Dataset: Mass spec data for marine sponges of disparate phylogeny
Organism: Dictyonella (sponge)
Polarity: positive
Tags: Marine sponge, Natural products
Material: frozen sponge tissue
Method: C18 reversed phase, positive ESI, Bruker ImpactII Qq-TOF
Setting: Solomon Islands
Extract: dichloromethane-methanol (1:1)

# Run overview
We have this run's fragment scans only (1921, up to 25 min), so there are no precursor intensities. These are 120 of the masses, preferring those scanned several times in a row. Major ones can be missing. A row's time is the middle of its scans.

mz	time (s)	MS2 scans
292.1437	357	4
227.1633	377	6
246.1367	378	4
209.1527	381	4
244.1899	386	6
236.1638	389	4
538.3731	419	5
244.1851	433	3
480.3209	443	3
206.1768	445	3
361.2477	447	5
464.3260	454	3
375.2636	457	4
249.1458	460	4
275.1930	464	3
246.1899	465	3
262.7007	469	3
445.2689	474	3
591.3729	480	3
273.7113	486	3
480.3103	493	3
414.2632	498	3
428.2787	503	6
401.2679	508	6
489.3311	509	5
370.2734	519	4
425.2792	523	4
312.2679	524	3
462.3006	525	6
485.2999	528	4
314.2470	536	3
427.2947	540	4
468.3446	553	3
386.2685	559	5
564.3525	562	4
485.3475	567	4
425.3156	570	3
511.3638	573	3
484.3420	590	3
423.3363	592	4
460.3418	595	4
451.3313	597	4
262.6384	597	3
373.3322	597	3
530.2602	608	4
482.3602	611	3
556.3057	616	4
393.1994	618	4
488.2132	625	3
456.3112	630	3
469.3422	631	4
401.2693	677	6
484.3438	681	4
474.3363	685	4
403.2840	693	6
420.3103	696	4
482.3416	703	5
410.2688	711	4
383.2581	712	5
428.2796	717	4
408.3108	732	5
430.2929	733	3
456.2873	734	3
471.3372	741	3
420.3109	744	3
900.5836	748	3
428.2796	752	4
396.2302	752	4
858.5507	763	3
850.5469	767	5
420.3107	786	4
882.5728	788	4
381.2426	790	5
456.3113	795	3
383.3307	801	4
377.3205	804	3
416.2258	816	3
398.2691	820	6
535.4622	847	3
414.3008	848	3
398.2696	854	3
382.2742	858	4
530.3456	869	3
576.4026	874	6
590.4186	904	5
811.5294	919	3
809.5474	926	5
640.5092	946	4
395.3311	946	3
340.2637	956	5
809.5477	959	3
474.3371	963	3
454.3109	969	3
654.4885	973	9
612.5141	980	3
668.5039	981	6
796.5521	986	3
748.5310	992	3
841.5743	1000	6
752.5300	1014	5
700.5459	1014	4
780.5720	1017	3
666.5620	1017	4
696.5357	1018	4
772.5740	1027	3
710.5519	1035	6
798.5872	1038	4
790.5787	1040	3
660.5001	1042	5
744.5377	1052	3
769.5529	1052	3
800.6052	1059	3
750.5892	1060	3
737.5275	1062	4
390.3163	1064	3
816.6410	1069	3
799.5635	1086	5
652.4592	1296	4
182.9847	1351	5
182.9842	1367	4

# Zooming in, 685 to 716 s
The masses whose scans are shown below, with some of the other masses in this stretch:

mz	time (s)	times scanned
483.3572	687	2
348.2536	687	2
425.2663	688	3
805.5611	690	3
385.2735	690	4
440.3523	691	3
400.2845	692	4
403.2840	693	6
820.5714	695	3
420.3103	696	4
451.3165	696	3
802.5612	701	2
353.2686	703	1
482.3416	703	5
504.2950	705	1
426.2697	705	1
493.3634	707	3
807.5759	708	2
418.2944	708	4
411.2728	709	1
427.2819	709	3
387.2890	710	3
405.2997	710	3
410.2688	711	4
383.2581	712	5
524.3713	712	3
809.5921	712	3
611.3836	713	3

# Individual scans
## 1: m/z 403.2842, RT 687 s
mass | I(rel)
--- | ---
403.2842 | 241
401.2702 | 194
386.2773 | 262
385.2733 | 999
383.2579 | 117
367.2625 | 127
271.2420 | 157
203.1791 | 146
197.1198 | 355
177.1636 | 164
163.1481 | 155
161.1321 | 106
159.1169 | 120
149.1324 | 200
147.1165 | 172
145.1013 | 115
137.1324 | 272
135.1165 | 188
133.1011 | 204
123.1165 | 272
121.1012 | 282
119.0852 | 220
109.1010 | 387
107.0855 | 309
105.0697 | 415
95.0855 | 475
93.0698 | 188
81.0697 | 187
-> Composition C25H39O4+; not identified further.
Assigned peaks: m/z 403.2842 C25H39O4+ (precursor); m/z 385.2733 C25H37O3+ loss of H2O; m/z 367.2625 C25H35O2+ loss of 2 H2O; m/z 271.2420 C20H31+; m/z 203.1791 C15H23+; m/z 177.1636 C13H21+; m/z 163.1481 C12H19+; m/z 161.1321 C12H17+; m/z 159.1169 C12H15+; m/z 149.1324 C11H17+; m/z 147.1165 C11H15+; m/z 145.1013 C11H13+; m/z 135.1165 C10H15+; m/z 133.1011 C10H13+; m/z 119.0852 C9H11+; m/z 109.1010 C8H13+; m/z 107.0855 C8H11+; m/z 105.0697 C8H9+; m/z 95.0855 C7H11+; m/z 93.0698 C7H9+; m/z 81.0697 C6H9+

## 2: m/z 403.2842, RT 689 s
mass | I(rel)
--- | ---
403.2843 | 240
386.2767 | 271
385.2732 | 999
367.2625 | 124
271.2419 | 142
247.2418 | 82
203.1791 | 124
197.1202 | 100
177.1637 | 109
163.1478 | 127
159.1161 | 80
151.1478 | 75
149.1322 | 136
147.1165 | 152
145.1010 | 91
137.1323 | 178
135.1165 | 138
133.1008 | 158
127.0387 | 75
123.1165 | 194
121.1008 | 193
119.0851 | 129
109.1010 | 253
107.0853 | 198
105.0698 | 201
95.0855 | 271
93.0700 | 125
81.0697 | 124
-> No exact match. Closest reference: Deoxycholic acid, CC(CCC(=O)O)C1CCC2C3CCC4CC(O)CCC4(C)C3CC(O)C12C ([M+H-H2O]+ 375.2894), shifted by +27.9949 (+CO). That gives C25H39O4+. The formula is firmer than the structure.
Assigned peaks: m/z 403.2843 C25H39O4+ (precursor); m/z 385.2732 C25H37O3+ loss of H2O; m/z 367.2625 C25H35O2+ loss of 2 H2O; m/z 203.1791 C15H23+; m/z 163.1478 C12H19+; m/z 159.1161 C12H15+; m/z 149.1322 C11H17+; m/z 147.1165 C11H15+; m/z 145.1010 C11H13+; m/z 135.1165 C10H15+; m/z 133.1008 C10H13+; m/z 119.0851 C9H11+; m/z 109.1010 C8H13+; m/z 107.0853 C8H11+; m/z 105.0698 C8H9+; m/z 95.0855 C7H11+; m/z 93.0700 C7H9+; m/z 81.0697 C6H9+

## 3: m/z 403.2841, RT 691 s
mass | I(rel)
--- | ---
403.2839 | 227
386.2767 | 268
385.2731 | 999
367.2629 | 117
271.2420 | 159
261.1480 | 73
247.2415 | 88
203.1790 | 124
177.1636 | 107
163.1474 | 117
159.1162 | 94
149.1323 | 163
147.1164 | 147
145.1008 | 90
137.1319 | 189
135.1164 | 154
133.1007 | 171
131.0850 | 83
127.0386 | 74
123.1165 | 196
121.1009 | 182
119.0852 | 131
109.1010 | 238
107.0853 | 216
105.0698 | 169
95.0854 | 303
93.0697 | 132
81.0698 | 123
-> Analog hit: Deoxycholic acid | CC(CCC(=O)O)C1CCC2C3CCC4CC(O)CCC4(C)C3CC(O)C12C | [M+H-H2O]+ | delta +27.9949 | +CO. That gives C25H39O4+. The scaffold is a hypothesis.
Assigned peaks: m/z 403.2839 C25H39O4+ (precursor); m/z 385.2731 C25H37O3+ loss of H2O; m/z 367.2629 C25H35O2+ loss of 2 H2O; m/z 203.1790 C15H23+; m/z 163.1474 C12H19+; m/z 159.1162 C12H15+; m/z 149.1323 C11H17+; m/z 147.1164 C11H15+; m/z 145.1008 C11H13+; m/z 135.1164 C10H15+; m/z 133.1007 C10H13+; m/z 131.0850 C10H11+; m/z 119.0852 C9H11+; m/z 109.1010 C8H13+; m/z 107.0853 C8H11+; m/z 105.0698 C8H9+; m/z 95.0854 C7H11+; m/z 93.0697 C7H9+; m/z 81.0698 C6H9+

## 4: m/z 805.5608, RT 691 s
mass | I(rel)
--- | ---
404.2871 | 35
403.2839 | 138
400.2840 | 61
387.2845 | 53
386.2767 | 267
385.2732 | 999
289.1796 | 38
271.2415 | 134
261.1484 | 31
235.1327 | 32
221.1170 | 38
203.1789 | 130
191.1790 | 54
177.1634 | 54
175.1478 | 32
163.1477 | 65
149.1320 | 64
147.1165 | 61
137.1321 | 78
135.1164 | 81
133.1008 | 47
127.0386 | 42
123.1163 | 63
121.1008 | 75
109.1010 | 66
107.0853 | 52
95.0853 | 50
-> Small ions: 149.1320 C11H17+, 147.1165 C11H15+, 109.1010 C8H13+, 107.0853 C8H11+. Formula: undetermined. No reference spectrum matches.

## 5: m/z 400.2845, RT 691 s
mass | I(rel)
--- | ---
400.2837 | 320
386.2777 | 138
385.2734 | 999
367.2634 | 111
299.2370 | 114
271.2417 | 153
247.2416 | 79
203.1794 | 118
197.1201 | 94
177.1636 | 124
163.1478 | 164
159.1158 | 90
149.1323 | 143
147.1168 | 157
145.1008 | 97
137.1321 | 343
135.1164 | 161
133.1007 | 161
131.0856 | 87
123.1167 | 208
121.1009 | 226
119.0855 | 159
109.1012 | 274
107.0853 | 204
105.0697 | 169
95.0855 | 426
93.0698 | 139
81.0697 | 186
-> Composition C25H38NO3+; not identified further.
Assigned peaks: m/z 400.2837 C25H38NO3+ (precursor); m/z 299.2370 C21H31O+; m/z 271.2417 C20H31+; m/z 247.2416 C18H31+; m/z 203.1794 C15H23+; m/z 177.1636 C13H21+; m/z 163.1478 C12H19+; m/z 159.1158 C12H15+; m/z 149.1323 C11H17+; m/z 147.1168 C11H15+; m/z 145.1008 C11H13+; m/z 135.1164 C10H15+; m/z 133.1007 C10H13+; m/z 131.0856 C10H11+; m/z 119.0855 C9H11+; m/z 109.1012 C8H13+; m/z 107.0853 C8H11+; m/z 105.0697 C8H9+; m/z 95.0855 C7H11+; m/z 93.0698 C7H9+; m/z 81.0697 C6H9+

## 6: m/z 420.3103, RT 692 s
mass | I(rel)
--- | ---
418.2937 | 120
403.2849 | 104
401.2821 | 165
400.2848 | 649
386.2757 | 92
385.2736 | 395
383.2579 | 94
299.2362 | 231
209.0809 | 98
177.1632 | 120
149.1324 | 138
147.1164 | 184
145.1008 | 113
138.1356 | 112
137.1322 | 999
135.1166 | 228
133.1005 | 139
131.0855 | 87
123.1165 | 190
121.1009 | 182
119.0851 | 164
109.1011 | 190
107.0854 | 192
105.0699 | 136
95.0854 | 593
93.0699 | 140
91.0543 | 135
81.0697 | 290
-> Composition C25H42NO4+; not identified further.
Assigned peaks: m/z 403.2849 C25H39O4+ loss of NH3; m/z 385.2736 C25H37O3+ loss of H2O + NH3; m/z 299.2362 C21H31O+; m/z 209.0809 C11H13O4+; m/z 177.1632 C13H21+; m/z 149.1324 C11H17+; m/z 147.1164 C11H15+; m/z 145.1008 C11H13+; m/z 135.1166 C10H15+; m/z 133.1005 C10H13+; m/z 131.0855 C10H11+; m/z 119.0851 C9H11+; m/z 109.1011 C8H13+; m/z 107.0854 C8H11+; m/z 105.0699 C8H9+; m/z 95.0854 C7H11+; m/z 93.0699 C7H9+; m/z 91.0543 C7H7+; m/z 81.0697 C6H9+

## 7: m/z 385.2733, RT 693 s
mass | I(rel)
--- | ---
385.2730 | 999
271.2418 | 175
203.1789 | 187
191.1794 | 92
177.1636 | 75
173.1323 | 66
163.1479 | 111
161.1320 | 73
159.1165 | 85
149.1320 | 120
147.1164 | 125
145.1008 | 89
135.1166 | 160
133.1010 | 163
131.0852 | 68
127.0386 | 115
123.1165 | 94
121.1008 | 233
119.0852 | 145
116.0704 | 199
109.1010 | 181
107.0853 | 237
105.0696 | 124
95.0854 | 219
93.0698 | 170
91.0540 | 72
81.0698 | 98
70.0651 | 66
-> Small ions: 173.1323 C13H17+, 163.1479 C12H19+, 159.1165 C12H15+, 147.1164 C11H15+, 145.1008 C11H13+, 135.1166 C10H15+, 133.1010 C10H13+, 131.0852 C10H11+, 119.0852 C9H11+, 116.0704 C5H10NO2+, 109.1010 C8H13+, 107.0853 C8H11+, 105.0696 C8H9+, 95.0854 C7H11+, 93.0698 C7H9+, 91.0540 C7H7+, 81.0698 C6H9+, 70.0651 C4H8N+. Commonly read as 91.0540 (benzyl or tropylium), 70.0651 (proline immonium), though other structures fit. Formula: undetermined. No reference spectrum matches.

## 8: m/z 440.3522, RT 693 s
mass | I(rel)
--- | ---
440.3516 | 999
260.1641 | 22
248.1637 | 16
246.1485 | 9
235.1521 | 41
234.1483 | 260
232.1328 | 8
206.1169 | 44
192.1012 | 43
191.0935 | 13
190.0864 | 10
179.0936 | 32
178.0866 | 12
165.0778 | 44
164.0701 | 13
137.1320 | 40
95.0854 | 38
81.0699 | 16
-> Best ion formula, uncertain: C29H46NO2+.
Assigned peaks: m/z 440.3516 C29H46NO2+ (precursor); m/z 260.1641 C16H22NO2+; m/z 248.1637 C15H22NO2+; m/z 234.1483 C14H20NO2+; m/z 206.1169 C12H16NO2+; m/z 192.1012 C11H14NO2+; m/z 178.0866 C10H12NO2+; m/z 164.0701 C9H10NO2+; m/z 95.0854 C7H11+; m/z 81.0699 C6H9+

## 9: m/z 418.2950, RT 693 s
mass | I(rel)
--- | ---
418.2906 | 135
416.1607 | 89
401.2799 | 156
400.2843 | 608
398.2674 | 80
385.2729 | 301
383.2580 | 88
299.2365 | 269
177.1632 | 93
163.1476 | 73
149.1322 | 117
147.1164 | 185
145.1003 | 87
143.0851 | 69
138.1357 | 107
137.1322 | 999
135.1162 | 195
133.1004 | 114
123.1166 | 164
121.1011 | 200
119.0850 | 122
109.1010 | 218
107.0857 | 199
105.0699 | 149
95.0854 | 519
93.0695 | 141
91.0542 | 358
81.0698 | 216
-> Composition C25H40NO4+; not identified further.
Assigned peaks: m/z 418.2906 C25H40NO4+ (precursor); m/z 400.2843 C25H38NO3+ loss of H2O; m/z 383.2580 C25H35O3+ loss of H2O + NH3; m/z 299.2365 C21H31O+; m/z 177.1632 C13H21+; m/z 163.1476 C12H19+; m/z 149.1322 C11H17+; m/z 147.1164 C11H15+; m/z 145.1003 C11H13+; m/z 143.0851 C11H11+; m/z 135.1162 C10H15+; m/z 133.1004 C10H13+; m/z 119.0850 C9H11+; m/z 109.1010 C8H13+; m/z 107.0857 C8H11+; m/z 105.0699 C8H9+; m/z 95.0854 C7H11+; m/z 93.0695 C7H9+; m/z 91.0542 C7H7+; m/z 81.0698 C6H9+

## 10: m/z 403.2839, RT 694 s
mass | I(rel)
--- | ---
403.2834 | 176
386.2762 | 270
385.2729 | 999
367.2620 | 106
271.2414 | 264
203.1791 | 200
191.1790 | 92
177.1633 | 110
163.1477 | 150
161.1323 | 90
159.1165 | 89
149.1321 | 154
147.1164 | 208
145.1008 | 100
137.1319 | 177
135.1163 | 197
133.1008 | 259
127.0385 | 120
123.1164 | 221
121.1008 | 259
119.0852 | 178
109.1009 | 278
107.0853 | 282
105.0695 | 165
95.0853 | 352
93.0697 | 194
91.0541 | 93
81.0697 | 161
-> Level 3: related to the [M+H-H2O]+ ion of Deoxycholic acid, CC(CCC(=O)O)C1CCC2C3CCC4CC(O)CCC4(C)C3CC(O)C12C, with +CO (+27.9949 Da). That gives C25H39O4+. The formula is firmer than the structure.
Assigned peaks: m/z 403.2834 C25H39O4+ (precursor); m/z 385.2729 C25H37O3+ loss of H2O; m/z 367.2620 C25H35O2+ loss of 2 H2O; m/z 203.1791 C15H23+; m/z 163.1477 C12H19+; m/z 161.1323 C12H17+; m/z 159.1165 C12H15+; m/z 149.1321 C11H17+; m/z 147.1164 C11H15+; m/z 145.1008 C11H13+; m/z 135.1163 C10H15+; m/z 133.1008 C10H13+; m/z 119.0852 C9H11+; m/z 109.1009 C8H13+; m/z 107.0853 C8H11+; m/z 105.0695 C8H9+; m/z 95.0853 C7H11+; m/z 93.0697 C7H9+; m/z 91.0541 C7H7+; m/z 81.0697 C6H9+

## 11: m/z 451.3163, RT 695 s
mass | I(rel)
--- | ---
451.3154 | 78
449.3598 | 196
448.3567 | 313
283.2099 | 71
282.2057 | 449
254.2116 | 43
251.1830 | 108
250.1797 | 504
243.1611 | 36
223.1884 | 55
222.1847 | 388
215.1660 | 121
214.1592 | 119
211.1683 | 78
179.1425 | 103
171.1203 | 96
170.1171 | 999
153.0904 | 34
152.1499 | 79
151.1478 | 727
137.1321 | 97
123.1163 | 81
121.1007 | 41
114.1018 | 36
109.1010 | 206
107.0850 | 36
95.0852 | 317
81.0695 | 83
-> Best ion formula, uncertain: C25H43N2O5+.
Assigned peaks: m/z 282.2057 C16H28NO3+; m/z 254.2116 C15H28NO2+; m/z 250.1797 C15H24NO2+; m/z 222.1847 C14H24NO+; m/z 214.1592 C15H20N+; m/z 211.1683 C13H23O2+; m/z 179.1425 C12H19O+; m/z 170.1171 C9H16NO2+; m/z 151.1478 C11H19+; m/z 109.1010 C8H13+; m/z 95.0852 C7H11+; m/z 81.0695 C6H9+

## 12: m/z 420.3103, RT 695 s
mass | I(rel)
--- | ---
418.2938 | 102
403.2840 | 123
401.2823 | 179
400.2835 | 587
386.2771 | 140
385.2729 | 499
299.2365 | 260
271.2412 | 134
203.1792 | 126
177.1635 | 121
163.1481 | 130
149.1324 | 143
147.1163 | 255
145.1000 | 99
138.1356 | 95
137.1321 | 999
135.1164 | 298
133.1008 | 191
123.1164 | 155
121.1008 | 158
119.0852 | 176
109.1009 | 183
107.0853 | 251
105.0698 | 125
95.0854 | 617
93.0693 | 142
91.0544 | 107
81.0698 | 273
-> Composition C25H42NO4+; not identified further.
Assigned peaks: m/z 403.2840 C25H39O4+ loss of NH3; m/z 385.2729 C25H37O3+ loss of H2O + NH3; m/z 299.2365 C21H31O+; m/z 271.2412 C20H31+; m/z 203.1792 C15H23+; m/z 177.1635 C13H21+; m/z 163.1481 C12H19+; m/z 149.1324 C11H17+; m/z 147.1163 C11H15+; m/z 145.1000 C11H13+; m/z 135.1164 C10H15+; m/z 133.1008 C10H13+; m/z 119.0852 C9H11+; m/z 109.1009 C8H13+; m/z 107.0853 C8H11+; m/z 105.0698 C8H9+; m/z 95.0854 C7H11+; m/z 93.0693 C7H9+; m/z 91.0544 C7H7+; m/z 81.0698 C6H9+

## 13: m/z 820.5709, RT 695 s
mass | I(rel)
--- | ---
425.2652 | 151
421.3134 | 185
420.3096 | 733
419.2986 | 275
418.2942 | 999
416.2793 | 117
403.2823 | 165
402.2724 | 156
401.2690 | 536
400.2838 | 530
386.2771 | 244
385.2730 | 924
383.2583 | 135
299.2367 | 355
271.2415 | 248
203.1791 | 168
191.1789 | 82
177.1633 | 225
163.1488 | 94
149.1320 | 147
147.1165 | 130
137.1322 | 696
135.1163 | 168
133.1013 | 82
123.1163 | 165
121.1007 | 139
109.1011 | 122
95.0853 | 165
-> Small ions: 163.1488 C12H19+, 149.1320 C11H17+, 147.1165 C11H15+, 133.1013 C10H13+, 109.1011 C8H13+, 95.0853 C7H11+. Formula: undetermined. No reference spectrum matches.

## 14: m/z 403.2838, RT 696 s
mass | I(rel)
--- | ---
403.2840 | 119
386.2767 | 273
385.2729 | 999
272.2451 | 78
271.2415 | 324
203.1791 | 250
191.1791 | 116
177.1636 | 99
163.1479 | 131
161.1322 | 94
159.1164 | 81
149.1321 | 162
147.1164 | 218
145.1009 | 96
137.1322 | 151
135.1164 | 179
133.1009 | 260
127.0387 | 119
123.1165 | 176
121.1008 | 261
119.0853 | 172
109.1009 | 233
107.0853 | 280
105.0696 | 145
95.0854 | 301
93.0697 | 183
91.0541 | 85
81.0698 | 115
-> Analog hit: ChenoDeoxyCholic acid | CC(CCC(=O)O)C1CCC2C3C(O)CC4CC(O)CCC4(C)C3CCC12C | [M+H-H2O]+ | delta +27.9949 | +CO. Ion formula C25H39O4+. The link is tentative.
Assigned peaks: m/z 403.2840 C25H39O4+ (precursor); m/z 385.2729 C25H37O3+ loss of H2O; m/z 163.1479 C12H19+; m/z 161.1322 C12H17+; m/z 159.1164 C12H15+; m/z 149.1321 C11H17+; m/z 147.1164 C11H15+; m/z 145.1009 C11H13+; m/z 135.1164 C10H15+; m/z 133.1009 C10H13+; m/z 127.0387 C6H7O3+; m/z 119.0853 C9H11+; m/z 109.1009 C8H13+; m/z 107.0853 C8H11+; m/z 105.0696 C8H9+; m/z 95.0854 C7H11+; m/z 93.0697 C7H9+; m/z 91.0541 C7H7+; m/z 81.0698 C6H9+

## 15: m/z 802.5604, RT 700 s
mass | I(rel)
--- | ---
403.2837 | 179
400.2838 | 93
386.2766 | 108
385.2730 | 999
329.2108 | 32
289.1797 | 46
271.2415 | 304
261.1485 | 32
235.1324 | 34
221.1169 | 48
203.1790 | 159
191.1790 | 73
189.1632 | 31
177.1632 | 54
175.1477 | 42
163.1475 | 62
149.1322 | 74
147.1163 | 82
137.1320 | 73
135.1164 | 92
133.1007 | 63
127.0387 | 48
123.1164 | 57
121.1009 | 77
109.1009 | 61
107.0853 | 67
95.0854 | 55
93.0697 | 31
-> Small ions: 149.1322 C11H17+, 135.1164 C10H15+, 109.1009 C8H13+, 107.0853 C8H11+, 95.0854 C7H11+. Formula: undetermined. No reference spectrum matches.

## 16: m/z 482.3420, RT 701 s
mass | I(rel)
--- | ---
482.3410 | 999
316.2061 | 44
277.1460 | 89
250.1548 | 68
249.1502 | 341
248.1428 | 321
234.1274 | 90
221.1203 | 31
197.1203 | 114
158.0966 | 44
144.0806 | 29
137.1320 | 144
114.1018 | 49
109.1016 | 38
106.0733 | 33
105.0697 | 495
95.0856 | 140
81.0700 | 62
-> Small ions: 158.0966 C11H12N+, 144.0806 C10H10N+, 114.1018 C5H12N3+, 109.1016 C8H13+, 105.0697 C8H9+, 95.0856 C7H11+, 81.0700 C6H9+. Formula: undetermined. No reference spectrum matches.

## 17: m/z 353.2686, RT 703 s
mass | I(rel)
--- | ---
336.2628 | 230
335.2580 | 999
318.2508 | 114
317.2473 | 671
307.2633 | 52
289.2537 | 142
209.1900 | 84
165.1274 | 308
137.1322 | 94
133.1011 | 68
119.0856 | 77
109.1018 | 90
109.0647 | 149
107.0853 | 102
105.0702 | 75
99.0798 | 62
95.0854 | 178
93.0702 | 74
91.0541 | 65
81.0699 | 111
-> Likely formula C21H36O4 ([M+H]+, ion C21H37O4+).
Assigned peaks: m/z 335.2580 C21H35O3+ loss of H2O; m/z 317.2473 C21H33O2+ loss of 2 H2O; m/z 307.2633 C20H35O2+ loss of CH2O2; m/z 289.2537 C20H33O+ loss of CH2O2 + H2O; m/z 209.1900 C14H25O+; m/z 165.1274 C11H17O+; m/z 133.1011 C10H13+; m/z 119.0856 C9H11+; m/z 109.1018 C8H13+; m/z 109.0647 C7H9O+; m/z 107.0853 C8H11+; m/z 105.0702 C8H9+; m/z 99.0798 C6H11O+; m/z 95.0854 C7H11+; m/z 93.0702 C7H9+; m/z 91.0541 C7H7+; m/z 81.0699 C6H9+

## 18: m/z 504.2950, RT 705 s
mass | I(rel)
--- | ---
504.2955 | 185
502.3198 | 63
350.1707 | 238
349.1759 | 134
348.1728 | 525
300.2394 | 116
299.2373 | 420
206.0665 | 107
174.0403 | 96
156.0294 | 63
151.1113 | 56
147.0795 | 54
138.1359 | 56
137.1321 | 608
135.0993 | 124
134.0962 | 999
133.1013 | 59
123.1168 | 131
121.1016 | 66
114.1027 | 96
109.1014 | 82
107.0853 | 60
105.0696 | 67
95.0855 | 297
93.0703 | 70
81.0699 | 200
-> Small ions: 134.0962 C9H12N+, 133.1013 C10H13+, 109.1014 C8H13+, 107.0853 C8H11+, 105.0696 C8H9+, 95.0855 C7H11+, 93.0703 C7H9+, 81.0699 C6H9+. Formula: undetermined. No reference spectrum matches.

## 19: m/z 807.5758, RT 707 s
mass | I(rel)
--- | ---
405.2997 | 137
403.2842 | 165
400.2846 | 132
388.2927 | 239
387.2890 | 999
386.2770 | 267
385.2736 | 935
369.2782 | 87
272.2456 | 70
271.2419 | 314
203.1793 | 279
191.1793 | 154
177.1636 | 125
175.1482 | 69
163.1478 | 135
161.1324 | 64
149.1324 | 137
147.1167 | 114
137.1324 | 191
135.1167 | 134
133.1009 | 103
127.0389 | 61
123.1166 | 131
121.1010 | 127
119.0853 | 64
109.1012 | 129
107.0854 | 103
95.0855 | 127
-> Small ions: 163.1478 C12H19+, 161.1324 C12H17+, 149.1324 C11H17+, 147.1167 C11H15+, 135.1167 C10H15+, 133.1009 C10H13+, 119.0853 C9H11+, 109.1012 C8H13+, 107.0854 C8H11+, 95.0855 C7H11+. Formula: undetermined. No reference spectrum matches.

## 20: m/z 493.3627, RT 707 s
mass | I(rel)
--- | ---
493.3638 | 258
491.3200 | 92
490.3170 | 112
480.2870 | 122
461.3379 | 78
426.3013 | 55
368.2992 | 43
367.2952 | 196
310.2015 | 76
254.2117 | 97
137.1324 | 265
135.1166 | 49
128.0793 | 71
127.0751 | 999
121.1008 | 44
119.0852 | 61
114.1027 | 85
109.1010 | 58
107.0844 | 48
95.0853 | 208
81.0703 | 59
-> Composition C28H49N2O5+; not identified further. A better scan would help confirm this.
Assigned peaks: m/z 493.3638 C28H49N2O5+ (precursor); m/z 461.3379 C27H45N2O4+ loss of CH4O; m/z 426.3013 C27H40NO3+; m/z 367.2952 C21H39N2O3+; m/z 310.2015 C17H28NO4+; m/z 254.2117 C15H28NO2+; m/z 135.1166 C10H15+; m/z 127.0751 C7H11O2+; m/z 119.0852 C9H11+; m/z 109.1010 C8H13+; m/z 107.0844 C8H11+; m/z 95.0853 C7H11+; m/z 81.0703 C6H9+

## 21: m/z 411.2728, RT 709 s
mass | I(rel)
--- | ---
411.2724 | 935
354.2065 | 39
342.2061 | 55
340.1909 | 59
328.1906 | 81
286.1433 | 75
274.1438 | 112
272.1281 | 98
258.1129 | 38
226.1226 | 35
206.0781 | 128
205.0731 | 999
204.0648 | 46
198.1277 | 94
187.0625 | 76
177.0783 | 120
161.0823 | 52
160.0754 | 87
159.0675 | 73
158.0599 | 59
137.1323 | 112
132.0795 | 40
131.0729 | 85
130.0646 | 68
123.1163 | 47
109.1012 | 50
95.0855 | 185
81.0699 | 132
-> Small ions: 109.1012 C8H13+, 95.0855 C7H11+, 81.0699 C6H9+. Formula: undetermined. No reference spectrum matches.

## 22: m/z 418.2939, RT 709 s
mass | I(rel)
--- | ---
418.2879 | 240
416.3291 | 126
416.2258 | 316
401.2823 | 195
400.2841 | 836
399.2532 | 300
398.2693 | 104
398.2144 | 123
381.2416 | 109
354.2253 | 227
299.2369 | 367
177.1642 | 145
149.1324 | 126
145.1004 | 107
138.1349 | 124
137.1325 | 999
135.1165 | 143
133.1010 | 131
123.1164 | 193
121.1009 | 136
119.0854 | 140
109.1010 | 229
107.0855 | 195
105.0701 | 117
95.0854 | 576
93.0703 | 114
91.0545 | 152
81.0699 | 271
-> Composition C25H40NO4+; not identified further.
Assigned peaks: m/z 400.2841 C25H38NO3+ loss of H2O; m/z 299.2369 C21H31O+; m/z 177.1642 C13H21+; m/z 149.1324 C11H17+; m/z 145.1004 C11H13+; m/z 135.1165 C10H15+; m/z 133.1010 C10H13+; m/z 119.0854 C9H11+; m/z 109.1010 C8H13+; m/z 107.0855 C8H11+; m/z 105.0701 C8H9+; m/z 95.0854 C7H11+; m/z 93.0703 C7H9+; m/z 91.0545 C7H7+; m/z 81.0699 C6H9+

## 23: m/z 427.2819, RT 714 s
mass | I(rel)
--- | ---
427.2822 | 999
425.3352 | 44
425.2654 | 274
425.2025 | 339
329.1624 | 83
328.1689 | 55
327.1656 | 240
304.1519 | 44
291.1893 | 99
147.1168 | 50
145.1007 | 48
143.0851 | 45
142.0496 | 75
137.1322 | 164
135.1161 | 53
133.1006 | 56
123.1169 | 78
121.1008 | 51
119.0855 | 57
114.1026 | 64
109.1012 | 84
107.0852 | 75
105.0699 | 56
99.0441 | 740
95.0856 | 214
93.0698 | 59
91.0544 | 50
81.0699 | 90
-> Composition C25H40NaO4+; not identified further. Another ion of the same compound would help confirm this.
Assigned peaks: m/z 427.2822 C25H40NaO4+ (precursor); m/z 147.1168 C11H15+; m/z 145.1007 C11H13+; m/z 143.0851 C11H11+; m/z 135.1161 C10H15+; m/z 133.1006 C10H13+; m/z 119.0855 C9H11+; m/z 109.1012 C8H13+; m/z 107.0852 C8H11+; m/z 105.0699 C8H9+; m/z 99.0441 C5H7O2+; m/z 95.0856 C7H11+; m/z 93.0698 C7H9+; m/z 91.0544 C7H7+; m/z 81.0699 C6H9+

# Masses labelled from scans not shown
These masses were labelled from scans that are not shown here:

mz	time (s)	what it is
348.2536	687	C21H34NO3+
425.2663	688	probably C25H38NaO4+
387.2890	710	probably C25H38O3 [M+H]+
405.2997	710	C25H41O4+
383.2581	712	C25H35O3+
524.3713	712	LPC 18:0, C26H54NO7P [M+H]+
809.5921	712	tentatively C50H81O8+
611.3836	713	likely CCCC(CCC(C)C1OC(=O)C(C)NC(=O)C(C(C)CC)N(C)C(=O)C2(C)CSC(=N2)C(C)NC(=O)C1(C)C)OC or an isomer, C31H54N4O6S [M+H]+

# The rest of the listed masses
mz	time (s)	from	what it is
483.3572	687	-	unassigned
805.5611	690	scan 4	unassigned
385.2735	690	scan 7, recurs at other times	unassigned (perhaps background, or a peak's tail)
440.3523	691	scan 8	tentatively C29H46NO2+
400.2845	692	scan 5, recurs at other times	C25H38NO3+ (perhaps background, or a peak's tail)
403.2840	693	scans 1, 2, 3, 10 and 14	C25H39O4+
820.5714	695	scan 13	unassigned
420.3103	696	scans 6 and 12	C25H42NO4+
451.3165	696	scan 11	tentatively C25H43N2O5+
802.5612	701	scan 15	unassigned
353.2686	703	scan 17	probably C21H36O4 [M+H]+
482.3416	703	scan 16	unassigned
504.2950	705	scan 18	unassigned
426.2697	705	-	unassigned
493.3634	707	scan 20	probably C28H49N2O5+
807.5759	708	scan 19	unassigned
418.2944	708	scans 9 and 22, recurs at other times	C25H40NO4+ (perhaps background, or a peak's tail)
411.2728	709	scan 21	unassigned
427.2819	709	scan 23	probably C25H40NaO4+
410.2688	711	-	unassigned